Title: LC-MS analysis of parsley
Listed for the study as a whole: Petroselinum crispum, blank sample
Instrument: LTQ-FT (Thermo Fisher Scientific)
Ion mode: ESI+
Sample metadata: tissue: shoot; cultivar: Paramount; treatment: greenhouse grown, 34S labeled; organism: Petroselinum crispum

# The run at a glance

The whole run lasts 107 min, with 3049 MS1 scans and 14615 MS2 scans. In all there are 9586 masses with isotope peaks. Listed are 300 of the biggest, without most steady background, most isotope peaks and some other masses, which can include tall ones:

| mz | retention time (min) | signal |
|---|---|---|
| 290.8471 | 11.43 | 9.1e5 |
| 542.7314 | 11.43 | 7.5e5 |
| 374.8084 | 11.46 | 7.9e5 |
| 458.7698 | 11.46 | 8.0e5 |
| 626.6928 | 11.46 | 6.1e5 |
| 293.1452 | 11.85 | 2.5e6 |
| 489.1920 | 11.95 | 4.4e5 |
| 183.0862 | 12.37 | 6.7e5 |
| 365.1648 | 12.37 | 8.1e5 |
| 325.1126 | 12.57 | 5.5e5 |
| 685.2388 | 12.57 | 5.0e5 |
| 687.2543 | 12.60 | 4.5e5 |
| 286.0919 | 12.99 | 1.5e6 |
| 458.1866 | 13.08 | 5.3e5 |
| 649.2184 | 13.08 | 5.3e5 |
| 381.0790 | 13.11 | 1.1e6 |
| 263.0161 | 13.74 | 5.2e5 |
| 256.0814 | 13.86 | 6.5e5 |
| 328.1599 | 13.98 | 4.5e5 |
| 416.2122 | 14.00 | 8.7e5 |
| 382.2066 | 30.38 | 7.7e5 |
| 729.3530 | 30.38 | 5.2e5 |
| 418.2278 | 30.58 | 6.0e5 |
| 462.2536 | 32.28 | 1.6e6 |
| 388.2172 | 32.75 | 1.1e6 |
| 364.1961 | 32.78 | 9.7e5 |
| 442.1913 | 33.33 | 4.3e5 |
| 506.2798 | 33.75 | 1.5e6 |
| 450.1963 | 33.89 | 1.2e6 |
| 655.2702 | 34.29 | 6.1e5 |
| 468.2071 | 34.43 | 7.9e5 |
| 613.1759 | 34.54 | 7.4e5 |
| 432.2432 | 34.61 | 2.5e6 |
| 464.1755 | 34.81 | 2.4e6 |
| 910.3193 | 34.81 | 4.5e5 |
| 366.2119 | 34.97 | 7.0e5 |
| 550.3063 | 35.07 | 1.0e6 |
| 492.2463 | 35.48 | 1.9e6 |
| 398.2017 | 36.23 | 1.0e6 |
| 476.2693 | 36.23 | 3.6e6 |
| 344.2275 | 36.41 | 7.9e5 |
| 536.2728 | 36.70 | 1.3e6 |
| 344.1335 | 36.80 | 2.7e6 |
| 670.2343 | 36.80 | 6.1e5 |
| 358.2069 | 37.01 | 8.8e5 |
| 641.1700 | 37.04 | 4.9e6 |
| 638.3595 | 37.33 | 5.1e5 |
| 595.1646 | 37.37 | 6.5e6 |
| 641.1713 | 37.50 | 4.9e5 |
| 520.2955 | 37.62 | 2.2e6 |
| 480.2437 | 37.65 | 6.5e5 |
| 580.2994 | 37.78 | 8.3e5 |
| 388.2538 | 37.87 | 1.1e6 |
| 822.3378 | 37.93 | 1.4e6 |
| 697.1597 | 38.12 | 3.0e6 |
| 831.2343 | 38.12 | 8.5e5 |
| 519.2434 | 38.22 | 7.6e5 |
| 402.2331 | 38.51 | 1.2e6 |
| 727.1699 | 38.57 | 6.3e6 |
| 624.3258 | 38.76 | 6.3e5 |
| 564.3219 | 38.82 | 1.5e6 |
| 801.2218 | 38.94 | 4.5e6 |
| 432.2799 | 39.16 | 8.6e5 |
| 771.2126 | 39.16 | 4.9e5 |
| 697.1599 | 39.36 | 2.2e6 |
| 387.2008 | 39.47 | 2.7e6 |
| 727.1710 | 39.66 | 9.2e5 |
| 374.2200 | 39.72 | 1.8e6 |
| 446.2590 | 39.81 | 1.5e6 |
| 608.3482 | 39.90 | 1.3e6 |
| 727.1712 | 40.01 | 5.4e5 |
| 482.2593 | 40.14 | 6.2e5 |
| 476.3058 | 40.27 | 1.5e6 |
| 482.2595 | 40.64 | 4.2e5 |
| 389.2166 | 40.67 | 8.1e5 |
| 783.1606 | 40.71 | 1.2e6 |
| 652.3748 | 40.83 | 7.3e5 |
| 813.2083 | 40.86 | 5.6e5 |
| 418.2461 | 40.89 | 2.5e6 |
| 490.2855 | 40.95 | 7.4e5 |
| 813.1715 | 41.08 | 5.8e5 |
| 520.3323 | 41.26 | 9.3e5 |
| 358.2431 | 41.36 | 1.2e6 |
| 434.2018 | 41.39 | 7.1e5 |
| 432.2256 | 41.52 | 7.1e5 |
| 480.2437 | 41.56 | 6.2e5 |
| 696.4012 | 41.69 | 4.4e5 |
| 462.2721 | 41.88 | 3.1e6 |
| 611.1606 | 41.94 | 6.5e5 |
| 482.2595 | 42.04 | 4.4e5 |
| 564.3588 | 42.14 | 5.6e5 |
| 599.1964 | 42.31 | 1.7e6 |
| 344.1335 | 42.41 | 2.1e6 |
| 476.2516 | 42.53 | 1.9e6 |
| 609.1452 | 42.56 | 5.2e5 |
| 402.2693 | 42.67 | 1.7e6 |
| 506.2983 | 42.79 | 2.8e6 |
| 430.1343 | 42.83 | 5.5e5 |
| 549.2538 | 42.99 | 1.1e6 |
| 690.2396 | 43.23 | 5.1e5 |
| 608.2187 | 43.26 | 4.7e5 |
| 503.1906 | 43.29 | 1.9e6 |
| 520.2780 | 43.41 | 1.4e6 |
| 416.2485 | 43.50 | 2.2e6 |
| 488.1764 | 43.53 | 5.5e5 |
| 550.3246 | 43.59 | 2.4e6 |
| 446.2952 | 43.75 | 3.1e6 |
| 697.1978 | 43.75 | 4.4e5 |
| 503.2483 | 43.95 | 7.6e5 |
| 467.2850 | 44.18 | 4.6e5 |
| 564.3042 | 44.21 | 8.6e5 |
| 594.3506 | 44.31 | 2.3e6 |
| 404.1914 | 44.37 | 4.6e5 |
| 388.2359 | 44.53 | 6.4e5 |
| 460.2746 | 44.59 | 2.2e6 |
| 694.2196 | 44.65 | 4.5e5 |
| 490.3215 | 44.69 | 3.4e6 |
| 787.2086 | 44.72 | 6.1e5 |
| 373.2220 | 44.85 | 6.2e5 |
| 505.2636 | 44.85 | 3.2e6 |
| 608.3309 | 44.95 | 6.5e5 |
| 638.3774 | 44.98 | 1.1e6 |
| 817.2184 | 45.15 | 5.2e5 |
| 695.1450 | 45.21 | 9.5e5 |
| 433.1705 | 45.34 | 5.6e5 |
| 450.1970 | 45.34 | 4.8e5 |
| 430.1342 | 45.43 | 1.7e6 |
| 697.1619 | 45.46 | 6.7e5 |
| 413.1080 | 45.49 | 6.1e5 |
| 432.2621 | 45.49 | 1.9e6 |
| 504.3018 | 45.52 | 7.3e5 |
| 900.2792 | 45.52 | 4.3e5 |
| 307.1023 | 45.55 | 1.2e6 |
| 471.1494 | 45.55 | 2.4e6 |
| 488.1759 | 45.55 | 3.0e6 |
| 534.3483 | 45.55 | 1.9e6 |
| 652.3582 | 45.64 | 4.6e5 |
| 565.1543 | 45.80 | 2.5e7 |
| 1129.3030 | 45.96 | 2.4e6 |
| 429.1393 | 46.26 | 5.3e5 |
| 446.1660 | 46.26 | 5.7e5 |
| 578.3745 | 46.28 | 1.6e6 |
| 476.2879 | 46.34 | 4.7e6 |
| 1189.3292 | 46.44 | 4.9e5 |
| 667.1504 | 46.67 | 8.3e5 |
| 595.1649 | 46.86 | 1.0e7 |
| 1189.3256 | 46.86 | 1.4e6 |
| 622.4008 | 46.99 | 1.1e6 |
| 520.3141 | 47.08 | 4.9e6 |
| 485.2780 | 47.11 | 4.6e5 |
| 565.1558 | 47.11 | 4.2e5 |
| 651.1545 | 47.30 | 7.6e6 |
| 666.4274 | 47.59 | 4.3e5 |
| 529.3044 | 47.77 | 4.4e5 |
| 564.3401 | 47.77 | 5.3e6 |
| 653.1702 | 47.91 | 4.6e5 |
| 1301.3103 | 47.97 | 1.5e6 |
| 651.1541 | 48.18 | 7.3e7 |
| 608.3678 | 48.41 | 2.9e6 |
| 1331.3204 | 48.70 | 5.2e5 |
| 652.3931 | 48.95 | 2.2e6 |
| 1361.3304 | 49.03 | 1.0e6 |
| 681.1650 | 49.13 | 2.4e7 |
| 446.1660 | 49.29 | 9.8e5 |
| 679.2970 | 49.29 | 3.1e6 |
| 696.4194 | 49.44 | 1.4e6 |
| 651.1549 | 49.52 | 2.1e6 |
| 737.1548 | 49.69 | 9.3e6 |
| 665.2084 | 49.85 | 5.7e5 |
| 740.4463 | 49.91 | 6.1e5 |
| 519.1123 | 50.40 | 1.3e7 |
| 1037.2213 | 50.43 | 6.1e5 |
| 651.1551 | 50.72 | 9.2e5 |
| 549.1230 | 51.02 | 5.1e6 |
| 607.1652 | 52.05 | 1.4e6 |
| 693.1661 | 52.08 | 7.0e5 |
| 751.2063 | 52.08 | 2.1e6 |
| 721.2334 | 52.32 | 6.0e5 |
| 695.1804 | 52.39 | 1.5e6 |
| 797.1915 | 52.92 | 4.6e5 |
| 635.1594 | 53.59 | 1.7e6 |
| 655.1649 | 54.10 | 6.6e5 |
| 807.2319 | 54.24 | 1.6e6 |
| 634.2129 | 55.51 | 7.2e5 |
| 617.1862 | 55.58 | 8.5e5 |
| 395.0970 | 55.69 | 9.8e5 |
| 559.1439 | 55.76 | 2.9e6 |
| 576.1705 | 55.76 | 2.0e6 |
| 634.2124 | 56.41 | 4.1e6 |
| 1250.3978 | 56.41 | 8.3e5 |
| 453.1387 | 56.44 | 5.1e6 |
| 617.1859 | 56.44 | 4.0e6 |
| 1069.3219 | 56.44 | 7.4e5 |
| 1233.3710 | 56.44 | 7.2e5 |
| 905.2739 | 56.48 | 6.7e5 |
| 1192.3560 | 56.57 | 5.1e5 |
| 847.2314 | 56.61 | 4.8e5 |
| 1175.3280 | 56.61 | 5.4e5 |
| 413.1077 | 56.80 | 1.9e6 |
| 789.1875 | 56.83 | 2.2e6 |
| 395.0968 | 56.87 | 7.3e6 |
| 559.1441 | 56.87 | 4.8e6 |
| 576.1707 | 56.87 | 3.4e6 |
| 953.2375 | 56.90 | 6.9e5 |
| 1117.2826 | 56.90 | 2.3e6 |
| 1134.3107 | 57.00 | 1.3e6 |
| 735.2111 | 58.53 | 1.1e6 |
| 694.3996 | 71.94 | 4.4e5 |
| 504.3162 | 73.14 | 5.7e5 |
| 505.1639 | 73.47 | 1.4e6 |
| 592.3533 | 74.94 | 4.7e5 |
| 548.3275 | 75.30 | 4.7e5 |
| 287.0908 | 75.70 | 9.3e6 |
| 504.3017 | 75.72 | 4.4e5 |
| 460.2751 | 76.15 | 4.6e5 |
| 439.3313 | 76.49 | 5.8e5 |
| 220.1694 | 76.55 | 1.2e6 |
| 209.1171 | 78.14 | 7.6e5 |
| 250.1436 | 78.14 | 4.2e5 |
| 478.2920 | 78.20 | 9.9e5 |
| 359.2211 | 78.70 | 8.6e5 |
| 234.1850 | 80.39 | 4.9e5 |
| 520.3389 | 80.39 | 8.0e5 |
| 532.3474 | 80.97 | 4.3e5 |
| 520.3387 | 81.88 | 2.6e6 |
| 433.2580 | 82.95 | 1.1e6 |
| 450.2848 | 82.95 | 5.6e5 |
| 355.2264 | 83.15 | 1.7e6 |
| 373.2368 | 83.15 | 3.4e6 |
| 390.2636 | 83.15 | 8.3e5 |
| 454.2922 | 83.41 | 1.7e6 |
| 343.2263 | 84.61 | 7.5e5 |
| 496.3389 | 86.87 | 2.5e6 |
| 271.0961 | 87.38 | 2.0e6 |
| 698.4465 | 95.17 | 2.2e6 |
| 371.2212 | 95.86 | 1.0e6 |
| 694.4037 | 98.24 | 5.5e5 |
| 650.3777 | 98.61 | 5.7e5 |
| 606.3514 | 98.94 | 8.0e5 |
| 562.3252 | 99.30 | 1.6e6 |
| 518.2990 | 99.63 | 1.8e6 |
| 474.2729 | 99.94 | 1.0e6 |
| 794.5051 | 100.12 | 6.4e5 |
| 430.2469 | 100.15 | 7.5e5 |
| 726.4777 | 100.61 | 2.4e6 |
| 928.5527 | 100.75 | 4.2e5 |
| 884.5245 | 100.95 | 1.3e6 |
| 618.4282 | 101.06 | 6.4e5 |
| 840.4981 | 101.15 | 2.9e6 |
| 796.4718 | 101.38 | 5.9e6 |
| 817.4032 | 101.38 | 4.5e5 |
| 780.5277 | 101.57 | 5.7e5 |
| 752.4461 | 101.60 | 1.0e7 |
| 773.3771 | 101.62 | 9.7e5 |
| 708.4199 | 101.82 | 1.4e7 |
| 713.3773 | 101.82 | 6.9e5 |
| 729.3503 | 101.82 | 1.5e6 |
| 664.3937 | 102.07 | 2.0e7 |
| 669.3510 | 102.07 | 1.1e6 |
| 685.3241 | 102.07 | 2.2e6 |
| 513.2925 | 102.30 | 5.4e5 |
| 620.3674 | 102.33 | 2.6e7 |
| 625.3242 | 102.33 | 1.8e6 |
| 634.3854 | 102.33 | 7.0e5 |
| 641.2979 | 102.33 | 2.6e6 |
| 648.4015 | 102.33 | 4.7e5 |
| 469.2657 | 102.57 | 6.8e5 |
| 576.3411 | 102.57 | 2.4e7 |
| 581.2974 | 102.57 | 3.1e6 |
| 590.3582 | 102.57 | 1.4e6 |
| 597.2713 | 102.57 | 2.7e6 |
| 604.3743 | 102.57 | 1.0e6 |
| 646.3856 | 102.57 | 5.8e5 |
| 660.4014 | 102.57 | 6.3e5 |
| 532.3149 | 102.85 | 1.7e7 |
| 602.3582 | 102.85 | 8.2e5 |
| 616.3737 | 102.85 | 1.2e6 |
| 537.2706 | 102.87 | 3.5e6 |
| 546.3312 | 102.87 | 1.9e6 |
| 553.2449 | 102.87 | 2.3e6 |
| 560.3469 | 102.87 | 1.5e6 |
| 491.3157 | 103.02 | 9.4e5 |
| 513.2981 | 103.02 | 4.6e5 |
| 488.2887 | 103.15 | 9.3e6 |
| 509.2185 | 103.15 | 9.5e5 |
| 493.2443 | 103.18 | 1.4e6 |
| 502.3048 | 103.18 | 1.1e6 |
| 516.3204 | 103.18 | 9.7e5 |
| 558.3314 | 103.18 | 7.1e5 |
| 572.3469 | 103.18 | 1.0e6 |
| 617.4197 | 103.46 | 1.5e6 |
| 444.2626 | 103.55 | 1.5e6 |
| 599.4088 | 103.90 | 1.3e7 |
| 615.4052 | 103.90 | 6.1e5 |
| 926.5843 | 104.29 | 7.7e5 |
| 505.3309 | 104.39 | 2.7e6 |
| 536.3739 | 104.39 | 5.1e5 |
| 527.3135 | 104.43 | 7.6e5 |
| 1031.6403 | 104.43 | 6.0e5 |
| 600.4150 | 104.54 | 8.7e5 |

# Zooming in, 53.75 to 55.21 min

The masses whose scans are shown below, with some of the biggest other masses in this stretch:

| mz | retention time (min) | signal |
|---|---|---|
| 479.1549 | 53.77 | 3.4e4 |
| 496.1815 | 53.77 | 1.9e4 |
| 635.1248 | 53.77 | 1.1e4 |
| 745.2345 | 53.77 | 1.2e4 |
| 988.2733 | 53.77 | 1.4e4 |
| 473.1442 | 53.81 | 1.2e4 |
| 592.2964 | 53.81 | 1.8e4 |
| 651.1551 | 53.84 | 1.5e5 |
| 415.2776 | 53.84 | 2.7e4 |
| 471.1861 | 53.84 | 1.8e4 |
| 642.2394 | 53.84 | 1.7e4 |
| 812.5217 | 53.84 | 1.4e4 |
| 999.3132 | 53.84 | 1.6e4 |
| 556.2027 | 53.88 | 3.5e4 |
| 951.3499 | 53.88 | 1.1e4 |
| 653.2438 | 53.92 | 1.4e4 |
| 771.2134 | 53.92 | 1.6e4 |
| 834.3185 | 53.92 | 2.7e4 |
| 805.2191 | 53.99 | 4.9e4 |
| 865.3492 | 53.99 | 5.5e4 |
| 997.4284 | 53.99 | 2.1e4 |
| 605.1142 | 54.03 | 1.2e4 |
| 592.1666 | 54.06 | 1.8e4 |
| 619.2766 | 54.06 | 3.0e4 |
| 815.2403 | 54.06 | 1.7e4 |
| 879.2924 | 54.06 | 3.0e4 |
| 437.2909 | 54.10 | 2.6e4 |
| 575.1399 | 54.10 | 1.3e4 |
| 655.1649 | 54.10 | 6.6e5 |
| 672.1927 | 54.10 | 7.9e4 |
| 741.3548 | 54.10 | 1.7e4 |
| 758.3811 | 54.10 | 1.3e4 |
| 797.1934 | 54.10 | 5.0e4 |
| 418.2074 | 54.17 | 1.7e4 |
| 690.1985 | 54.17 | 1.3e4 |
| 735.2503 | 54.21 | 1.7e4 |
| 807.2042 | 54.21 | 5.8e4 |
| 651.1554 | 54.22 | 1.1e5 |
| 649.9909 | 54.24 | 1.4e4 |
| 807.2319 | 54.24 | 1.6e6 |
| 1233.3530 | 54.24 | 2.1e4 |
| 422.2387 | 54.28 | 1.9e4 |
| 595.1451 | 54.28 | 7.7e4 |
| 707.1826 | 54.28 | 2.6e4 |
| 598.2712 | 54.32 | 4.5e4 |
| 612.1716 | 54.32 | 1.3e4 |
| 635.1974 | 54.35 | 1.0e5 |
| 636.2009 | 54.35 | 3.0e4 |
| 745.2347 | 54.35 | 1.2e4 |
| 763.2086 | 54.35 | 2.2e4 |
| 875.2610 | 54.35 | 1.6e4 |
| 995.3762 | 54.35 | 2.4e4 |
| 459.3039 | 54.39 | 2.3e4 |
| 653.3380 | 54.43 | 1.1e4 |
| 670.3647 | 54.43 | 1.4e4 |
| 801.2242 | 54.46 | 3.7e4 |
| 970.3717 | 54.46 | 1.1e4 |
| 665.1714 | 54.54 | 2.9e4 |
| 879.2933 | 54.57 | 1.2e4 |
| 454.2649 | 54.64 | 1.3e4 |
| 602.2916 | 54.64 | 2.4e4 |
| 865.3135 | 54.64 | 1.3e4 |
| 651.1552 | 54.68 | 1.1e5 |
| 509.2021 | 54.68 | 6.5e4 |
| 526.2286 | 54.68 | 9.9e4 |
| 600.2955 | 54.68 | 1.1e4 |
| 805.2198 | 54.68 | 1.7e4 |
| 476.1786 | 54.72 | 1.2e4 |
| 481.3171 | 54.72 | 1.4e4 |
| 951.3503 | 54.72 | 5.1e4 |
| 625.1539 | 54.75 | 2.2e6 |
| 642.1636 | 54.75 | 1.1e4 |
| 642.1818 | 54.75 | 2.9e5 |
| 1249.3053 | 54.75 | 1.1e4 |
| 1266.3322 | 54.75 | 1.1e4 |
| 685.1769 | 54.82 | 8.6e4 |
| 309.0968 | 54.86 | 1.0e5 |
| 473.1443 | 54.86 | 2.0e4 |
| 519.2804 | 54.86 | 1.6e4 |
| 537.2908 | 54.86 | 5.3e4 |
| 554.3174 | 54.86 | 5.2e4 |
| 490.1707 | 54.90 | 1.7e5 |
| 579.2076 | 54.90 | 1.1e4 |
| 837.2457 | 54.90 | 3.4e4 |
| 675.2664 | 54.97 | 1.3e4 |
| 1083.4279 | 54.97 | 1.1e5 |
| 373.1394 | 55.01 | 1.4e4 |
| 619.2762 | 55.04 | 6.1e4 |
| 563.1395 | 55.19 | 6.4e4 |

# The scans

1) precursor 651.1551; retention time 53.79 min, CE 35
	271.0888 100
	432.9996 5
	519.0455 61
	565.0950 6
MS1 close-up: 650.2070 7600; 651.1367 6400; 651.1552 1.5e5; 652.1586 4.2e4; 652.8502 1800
The ion is C29H31O17+. A better scan would help confirm this. Some main peaks are unassigned, so the spectrum may be mixed.

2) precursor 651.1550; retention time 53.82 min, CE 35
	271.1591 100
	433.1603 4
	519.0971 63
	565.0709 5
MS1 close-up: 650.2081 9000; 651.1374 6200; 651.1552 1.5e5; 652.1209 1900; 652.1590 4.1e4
The ion is C29H31O17+. A better scan would help confirm this. Some main peaks are unassigned, so the spectrum may be mixed.

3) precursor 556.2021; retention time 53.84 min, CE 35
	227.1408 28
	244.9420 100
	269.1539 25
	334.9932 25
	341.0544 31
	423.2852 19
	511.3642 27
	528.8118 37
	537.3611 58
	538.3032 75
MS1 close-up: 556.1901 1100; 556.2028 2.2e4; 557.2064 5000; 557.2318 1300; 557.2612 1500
Best ion formula, uncertain: C25H34NO13+. Some main peaks are unassigned, so the spectrum may be mixed.

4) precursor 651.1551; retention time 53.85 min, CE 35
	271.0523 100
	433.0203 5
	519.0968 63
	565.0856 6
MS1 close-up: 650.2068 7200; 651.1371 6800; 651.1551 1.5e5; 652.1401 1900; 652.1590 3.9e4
The ion is C29H31O17+. A better scan would help confirm this.

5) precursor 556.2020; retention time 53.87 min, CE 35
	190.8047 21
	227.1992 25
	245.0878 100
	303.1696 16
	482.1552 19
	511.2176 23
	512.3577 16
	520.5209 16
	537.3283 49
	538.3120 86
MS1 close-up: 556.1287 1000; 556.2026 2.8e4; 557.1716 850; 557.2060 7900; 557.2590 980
Best ion formula, uncertain: C25H34NO13+. A better scan would help confirm this. Some main peaks are unassigned, so the spectrum may be mixed.

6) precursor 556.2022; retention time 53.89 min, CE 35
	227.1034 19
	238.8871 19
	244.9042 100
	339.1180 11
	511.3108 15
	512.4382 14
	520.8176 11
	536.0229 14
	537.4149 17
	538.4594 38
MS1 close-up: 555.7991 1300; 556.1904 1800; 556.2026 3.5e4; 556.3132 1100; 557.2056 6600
Best ion formula, uncertain: C25H34NO13+. A better scan would help confirm this. Some main peaks are unassigned, so the spectrum may be mixed.

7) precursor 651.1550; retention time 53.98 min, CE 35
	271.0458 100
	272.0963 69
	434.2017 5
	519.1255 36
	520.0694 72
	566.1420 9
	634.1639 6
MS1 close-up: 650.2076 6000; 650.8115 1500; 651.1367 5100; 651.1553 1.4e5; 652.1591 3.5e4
The ion is C29H31O17+. A better scan would help confirm this.
Peak assignments: 271.0458 = C11H11O8+; 520.0694 = C19H20O17+•

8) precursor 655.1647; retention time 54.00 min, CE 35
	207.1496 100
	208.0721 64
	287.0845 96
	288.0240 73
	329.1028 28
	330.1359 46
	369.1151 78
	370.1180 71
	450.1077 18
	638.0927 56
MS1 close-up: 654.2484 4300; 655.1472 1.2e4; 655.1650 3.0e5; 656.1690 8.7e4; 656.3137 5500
No confident formula. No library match.

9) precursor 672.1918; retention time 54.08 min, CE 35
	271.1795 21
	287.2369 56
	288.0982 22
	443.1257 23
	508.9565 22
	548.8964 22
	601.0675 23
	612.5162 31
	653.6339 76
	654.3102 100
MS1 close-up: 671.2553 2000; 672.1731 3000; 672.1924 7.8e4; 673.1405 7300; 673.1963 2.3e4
Best ion formula, uncertain: C32H34NO15+. This ion alone may not settle the call. Some main peaks are unassigned, so the spectrum may be mixed.

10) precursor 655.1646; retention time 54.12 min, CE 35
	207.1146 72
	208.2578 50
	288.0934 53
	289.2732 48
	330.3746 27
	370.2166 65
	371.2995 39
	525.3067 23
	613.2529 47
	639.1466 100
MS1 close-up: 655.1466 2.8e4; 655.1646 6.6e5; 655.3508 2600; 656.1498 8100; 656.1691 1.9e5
Best ion formula, uncertain: C32H31O15+. A better scan would help confirm this. Some main peaks are unassigned, so the spectrum may be mixed.

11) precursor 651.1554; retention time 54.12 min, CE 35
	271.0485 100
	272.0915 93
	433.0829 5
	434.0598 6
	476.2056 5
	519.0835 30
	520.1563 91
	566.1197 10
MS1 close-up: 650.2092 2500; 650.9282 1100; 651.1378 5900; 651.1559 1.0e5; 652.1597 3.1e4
The ion is C29H31O17+. A better scan would help confirm this.

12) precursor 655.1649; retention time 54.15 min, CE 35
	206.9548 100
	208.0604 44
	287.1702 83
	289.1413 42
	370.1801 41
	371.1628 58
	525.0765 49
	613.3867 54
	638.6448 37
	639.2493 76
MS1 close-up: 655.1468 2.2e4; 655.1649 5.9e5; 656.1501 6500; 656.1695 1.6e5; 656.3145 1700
Best ion formula, uncertain: C32H31O15+. A better scan would help confirm this. Some main peaks are unassigned, so the spectrum may be mixed.

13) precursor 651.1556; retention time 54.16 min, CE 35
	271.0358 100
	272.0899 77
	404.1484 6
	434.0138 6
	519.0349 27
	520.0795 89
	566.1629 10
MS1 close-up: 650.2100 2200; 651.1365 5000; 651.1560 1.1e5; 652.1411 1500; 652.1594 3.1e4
The ion is C29H31O17+. A better scan would help confirm this. Some main peaks are unassigned, so the spectrum may be mixed.

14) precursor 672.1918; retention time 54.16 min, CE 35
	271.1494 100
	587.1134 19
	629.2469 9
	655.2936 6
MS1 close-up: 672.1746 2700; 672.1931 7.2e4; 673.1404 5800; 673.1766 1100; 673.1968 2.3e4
Best ion formula, uncertain: C32H34NO15+. This ion alone may not settle the call.
Peak assignments: 271.1494 = C21H19+

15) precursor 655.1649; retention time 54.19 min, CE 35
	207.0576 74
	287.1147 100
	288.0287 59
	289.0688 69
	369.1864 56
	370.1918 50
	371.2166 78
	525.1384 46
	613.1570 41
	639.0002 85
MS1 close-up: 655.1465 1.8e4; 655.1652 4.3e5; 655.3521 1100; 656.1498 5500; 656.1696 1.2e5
Best ion formula, uncertain: C32H31O15+. A better scan would help confirm this.

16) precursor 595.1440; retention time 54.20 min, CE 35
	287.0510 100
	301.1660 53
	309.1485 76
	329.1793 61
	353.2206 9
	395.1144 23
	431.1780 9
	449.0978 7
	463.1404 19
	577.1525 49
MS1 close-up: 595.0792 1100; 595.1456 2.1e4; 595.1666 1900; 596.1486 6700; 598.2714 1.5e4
Best ion formula, uncertain: C30H27O13+.

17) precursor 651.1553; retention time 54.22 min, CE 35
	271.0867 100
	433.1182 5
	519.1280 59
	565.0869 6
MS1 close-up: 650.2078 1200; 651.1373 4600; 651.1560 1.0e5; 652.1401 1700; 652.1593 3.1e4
The ion is C29H31O17+. A better scan would help confirm this. Some main peaks are unassigned, so the spectrum may be mixed.

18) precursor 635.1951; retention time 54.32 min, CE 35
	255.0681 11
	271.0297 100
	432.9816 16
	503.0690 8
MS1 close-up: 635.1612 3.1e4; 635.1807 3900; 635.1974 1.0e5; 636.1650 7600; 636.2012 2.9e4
Formula candidates: C24H36N4O14P+, score 0.09. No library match.

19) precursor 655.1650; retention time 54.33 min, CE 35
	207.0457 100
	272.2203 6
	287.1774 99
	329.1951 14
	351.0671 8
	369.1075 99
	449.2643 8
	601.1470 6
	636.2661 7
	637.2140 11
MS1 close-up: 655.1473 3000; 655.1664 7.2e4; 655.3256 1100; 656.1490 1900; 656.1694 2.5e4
Best ion formula, uncertain: C32H31O15+. A better scan would help confirm this.

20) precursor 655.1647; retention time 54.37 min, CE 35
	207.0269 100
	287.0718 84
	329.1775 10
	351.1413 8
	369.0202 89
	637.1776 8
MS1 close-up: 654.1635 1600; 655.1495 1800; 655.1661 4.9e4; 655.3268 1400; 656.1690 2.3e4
Best ion formula, uncertain: C32H31O15+. A better scan would help confirm this.

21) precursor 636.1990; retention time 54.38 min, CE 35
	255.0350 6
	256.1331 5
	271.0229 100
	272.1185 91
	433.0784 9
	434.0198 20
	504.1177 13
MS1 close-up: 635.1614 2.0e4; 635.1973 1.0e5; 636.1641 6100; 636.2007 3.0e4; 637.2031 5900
No confident formula. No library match.

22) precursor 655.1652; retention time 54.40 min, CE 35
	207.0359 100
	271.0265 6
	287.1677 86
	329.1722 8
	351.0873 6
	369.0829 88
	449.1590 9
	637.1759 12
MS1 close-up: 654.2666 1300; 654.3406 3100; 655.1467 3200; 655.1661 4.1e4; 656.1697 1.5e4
Best ion formula, uncertain: C32H31O15+. A better scan would help confirm this.

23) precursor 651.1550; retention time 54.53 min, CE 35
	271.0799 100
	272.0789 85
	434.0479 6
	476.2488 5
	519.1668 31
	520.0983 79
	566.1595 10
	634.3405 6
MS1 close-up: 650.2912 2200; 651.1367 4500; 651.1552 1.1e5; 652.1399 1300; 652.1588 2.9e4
The ion is C29H31O17+. A better scan would help confirm this.

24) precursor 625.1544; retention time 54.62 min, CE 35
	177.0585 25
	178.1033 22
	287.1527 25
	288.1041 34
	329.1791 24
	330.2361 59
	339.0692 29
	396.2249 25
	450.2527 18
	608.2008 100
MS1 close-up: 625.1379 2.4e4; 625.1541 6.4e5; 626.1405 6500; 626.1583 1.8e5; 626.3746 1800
Best ion formula, uncertain: C31H29O14+. A better scan would help confirm this. Some main peaks are unassigned, so the spectrum may be mixed.

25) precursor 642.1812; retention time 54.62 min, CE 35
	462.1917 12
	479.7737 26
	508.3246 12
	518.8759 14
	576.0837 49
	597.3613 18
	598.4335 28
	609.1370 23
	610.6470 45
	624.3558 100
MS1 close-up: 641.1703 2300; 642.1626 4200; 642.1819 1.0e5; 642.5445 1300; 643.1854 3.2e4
Best ion formula, uncertain: C31H32NO14+. This ion alone may not settle the call. Some main peaks are unassigned, so the spectrum may be mixed.

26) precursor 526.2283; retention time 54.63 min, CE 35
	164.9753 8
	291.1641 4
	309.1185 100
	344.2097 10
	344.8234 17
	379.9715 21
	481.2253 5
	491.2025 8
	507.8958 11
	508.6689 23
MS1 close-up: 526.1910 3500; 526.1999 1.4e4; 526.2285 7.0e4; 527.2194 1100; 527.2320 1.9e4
Best ion formula, uncertain: C25H36NO11+.
Peak assignments: 309.1185 = C12H21O9+

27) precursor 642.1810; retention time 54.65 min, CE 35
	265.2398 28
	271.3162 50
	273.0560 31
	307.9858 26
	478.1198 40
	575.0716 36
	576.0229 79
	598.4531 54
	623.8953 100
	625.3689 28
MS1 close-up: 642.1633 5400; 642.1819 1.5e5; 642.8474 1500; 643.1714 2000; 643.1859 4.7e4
Best ion formula, uncertain: C31H32NO14+. This ion alone may not settle the call. Some main peaks are unassigned, so the spectrum may be mixed.

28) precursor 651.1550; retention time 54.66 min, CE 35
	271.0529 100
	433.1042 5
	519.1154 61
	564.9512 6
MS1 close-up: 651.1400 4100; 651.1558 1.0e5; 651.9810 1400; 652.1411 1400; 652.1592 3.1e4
The ion is C29H31O17+. A better scan would help confirm this.

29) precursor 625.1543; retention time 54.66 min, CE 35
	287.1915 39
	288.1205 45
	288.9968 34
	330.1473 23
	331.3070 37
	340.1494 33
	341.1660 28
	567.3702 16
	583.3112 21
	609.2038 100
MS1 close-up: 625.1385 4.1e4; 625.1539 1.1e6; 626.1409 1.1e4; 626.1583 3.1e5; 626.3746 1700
Best ion formula, uncertain: C31H29O14+. A better scan would help confirm this. Some main peaks are unassigned, so the spectrum may be mixed.

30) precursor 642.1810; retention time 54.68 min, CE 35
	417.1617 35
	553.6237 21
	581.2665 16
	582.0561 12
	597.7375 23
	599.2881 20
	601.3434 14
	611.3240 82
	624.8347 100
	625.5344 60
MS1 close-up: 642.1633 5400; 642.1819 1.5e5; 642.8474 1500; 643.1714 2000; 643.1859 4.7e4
Best ion formula, uncertain: C31H32NO14+. This ion alone may not settle the call. Some main peaks are unassigned, so the spectrum may be mixed.

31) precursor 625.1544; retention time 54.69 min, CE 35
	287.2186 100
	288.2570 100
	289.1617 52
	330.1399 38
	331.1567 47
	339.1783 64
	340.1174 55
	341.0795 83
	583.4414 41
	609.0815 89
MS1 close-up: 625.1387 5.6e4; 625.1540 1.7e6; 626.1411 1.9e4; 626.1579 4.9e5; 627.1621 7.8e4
Best ion formula, uncertain: C31H29O14+. A better scan would help confirm this. Some main peaks are unassigned, so the spectrum may be mixed.

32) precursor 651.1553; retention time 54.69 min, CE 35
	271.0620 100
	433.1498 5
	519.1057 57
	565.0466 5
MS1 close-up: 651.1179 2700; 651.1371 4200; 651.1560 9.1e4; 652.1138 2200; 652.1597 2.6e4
The ion is C29H31O17+. A better scan would help confirm this.

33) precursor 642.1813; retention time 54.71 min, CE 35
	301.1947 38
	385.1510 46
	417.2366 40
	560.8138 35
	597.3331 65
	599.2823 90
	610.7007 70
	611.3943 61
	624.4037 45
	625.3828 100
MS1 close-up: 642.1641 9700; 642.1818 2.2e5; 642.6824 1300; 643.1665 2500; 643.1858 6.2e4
Best ion formula, uncertain: C31H32NO14+. This ion alone may not settle the call. Some main peaks are unassigned, so the spectrum may be mixed.

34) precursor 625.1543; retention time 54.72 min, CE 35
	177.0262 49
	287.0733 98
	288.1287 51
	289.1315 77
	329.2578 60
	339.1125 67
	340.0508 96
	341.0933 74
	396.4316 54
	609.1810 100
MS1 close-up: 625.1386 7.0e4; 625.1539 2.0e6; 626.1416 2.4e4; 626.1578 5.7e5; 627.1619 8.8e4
Best ion formula, uncertain: C31H29O14+. A better scan would help confirm this. Some main peaks are unassigned, so the spectrum may be mixed.

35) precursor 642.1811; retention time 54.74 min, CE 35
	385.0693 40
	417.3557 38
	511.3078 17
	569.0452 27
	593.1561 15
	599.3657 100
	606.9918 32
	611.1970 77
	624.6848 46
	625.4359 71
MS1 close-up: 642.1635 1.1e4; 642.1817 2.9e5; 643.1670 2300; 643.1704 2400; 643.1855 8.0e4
Best ion formula, uncertain: C31H32NO14+. This ion alone may not settle the call. Some main peaks are unassigned, so the spectrum may be mixed.

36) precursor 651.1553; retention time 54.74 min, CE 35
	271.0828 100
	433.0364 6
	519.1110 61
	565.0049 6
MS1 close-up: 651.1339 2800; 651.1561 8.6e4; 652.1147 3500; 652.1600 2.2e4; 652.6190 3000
The ion is C29H31O17+. A better scan would help confirm this.

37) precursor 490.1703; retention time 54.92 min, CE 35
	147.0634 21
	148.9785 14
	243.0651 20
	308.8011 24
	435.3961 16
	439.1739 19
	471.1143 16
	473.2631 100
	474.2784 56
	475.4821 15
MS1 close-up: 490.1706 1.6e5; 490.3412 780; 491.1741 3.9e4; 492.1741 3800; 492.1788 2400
Best ion formula, uncertain: C24H28NO10+. A better scan would help confirm this. Some main peaks are unassigned, so the spectrum may be mixed.

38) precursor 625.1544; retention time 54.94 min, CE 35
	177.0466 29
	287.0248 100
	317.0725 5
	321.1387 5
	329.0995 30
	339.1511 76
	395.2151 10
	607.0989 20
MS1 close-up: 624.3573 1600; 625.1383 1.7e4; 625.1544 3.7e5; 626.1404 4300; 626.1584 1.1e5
Best ion formula, uncertain: C31H29O14+. A better scan would help confirm this. Some main peaks are unassigned, so the spectrum may be mixed.

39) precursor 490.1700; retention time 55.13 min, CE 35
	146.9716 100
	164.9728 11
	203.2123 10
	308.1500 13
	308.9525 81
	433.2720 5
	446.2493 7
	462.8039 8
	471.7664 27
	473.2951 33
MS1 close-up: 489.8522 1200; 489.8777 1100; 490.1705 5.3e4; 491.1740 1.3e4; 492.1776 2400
Best ion formula, uncertain: C24H28NO10+. A better scan would help confirm this. Some main peaks are unassigned, so the spectrum may be mixed.

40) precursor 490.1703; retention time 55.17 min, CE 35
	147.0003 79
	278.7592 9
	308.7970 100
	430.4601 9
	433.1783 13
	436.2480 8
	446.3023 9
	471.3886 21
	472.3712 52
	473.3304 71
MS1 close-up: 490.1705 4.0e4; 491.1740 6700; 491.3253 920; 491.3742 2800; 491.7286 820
Best ion formula, uncertain: C24H28NO10+. A better scan would help confirm this. Some main peaks are unassigned, so the spectrum may be mixed.

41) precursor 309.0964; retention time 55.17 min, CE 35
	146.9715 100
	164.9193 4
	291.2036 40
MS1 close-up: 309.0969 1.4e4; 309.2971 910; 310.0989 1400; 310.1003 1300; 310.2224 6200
The ion is C15H17O7+. A better scan would help confirm this. Some main peaks are unassigned, so the spectrum may be mixed.

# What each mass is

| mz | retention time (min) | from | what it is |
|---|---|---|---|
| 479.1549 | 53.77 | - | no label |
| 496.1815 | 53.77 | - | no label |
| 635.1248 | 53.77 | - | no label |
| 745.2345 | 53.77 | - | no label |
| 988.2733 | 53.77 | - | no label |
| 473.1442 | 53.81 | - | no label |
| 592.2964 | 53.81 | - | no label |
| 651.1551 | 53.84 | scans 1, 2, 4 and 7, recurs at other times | probably C29H31O17+ (the spectrum may be mixed) (perhaps background, or a peak's tail) |
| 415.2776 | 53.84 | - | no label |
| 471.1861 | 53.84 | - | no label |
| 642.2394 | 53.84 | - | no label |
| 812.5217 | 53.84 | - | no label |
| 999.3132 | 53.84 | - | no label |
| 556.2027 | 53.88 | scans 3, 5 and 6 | tentatively C25H34NO13+ (the spectrum may be mixed) |
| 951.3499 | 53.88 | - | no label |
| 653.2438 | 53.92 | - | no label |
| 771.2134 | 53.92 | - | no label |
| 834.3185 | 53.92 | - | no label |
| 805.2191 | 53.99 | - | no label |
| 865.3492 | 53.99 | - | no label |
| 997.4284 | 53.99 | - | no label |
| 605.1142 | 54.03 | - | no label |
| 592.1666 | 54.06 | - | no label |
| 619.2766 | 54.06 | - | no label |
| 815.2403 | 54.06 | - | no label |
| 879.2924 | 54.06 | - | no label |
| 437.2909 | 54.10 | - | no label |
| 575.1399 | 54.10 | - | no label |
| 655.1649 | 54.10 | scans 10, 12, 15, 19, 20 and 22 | tentatively C32H31O15+ (the spectrum may be mixed) |
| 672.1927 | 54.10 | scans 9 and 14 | tentatively C32H34NO15+ (the spectrum may be mixed) |
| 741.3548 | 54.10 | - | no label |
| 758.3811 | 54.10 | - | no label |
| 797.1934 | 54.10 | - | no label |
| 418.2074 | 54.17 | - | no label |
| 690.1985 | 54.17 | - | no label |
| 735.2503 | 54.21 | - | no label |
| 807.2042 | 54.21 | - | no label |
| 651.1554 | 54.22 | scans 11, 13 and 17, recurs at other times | probably C29H31O17+ (perhaps background, or a peak's tail) |
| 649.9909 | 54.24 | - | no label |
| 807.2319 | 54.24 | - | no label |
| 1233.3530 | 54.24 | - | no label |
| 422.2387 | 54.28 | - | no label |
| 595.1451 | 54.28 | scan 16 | tentatively C30H27O13+ |
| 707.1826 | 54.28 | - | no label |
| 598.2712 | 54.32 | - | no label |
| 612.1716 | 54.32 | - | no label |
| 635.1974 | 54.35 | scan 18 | no label |
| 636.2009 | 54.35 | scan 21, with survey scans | probably an isotope peak of 635.1974 |
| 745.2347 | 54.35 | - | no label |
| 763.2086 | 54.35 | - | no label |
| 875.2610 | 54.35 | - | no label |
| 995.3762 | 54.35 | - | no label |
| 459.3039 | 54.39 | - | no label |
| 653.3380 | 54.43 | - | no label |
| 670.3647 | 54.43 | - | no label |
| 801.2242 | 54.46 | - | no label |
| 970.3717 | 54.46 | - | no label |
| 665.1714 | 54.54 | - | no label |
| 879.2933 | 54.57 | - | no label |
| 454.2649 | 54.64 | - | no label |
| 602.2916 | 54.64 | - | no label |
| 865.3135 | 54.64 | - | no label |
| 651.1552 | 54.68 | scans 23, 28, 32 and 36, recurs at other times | probably C29H31O17+ (perhaps background, or a peak's tail) |
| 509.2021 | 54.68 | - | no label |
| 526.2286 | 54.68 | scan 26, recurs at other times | tentatively C25H36NO11+ (perhaps background, or a peak's tail) |
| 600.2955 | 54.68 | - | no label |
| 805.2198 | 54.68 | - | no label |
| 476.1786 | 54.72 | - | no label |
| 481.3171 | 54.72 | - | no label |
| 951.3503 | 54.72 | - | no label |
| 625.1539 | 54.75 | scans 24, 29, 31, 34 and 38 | tentatively C31H29O14+ (the spectrum may be mixed), which with 1249.3053 and 1266.3322 fits [M+H]+ of C31H28O14 |
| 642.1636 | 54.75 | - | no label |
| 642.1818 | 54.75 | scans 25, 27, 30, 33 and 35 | tentatively C31H32NO14+ (the spectrum may be mixed) |
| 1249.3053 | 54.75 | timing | probably [2M+H]+ of the molecule that gives 625.1539 (tentatively C31H28O14) |
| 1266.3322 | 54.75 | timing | probably [2M+NH4]+ of the molecule that gives 625.1539 (tentatively C31H28O14) |
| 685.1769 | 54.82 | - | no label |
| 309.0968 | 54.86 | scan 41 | probably C15H17O7+ (the spectrum may be mixed) |
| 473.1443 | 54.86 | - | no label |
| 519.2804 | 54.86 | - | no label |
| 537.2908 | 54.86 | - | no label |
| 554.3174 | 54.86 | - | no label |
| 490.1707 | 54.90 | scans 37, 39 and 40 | tentatively C24H28NO10+ (the spectrum may be mixed) |
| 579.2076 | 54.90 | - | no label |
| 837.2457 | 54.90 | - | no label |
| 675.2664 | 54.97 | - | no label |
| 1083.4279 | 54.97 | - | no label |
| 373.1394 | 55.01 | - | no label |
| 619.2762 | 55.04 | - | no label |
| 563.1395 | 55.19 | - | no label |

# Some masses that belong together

- At 54.75 min, 3 masses probably come from one molecule, C31H28O14: 625.1539 [M+H]+, 1249.3053 [2M+H]+ and 1266.3322 [2M+NH4]+.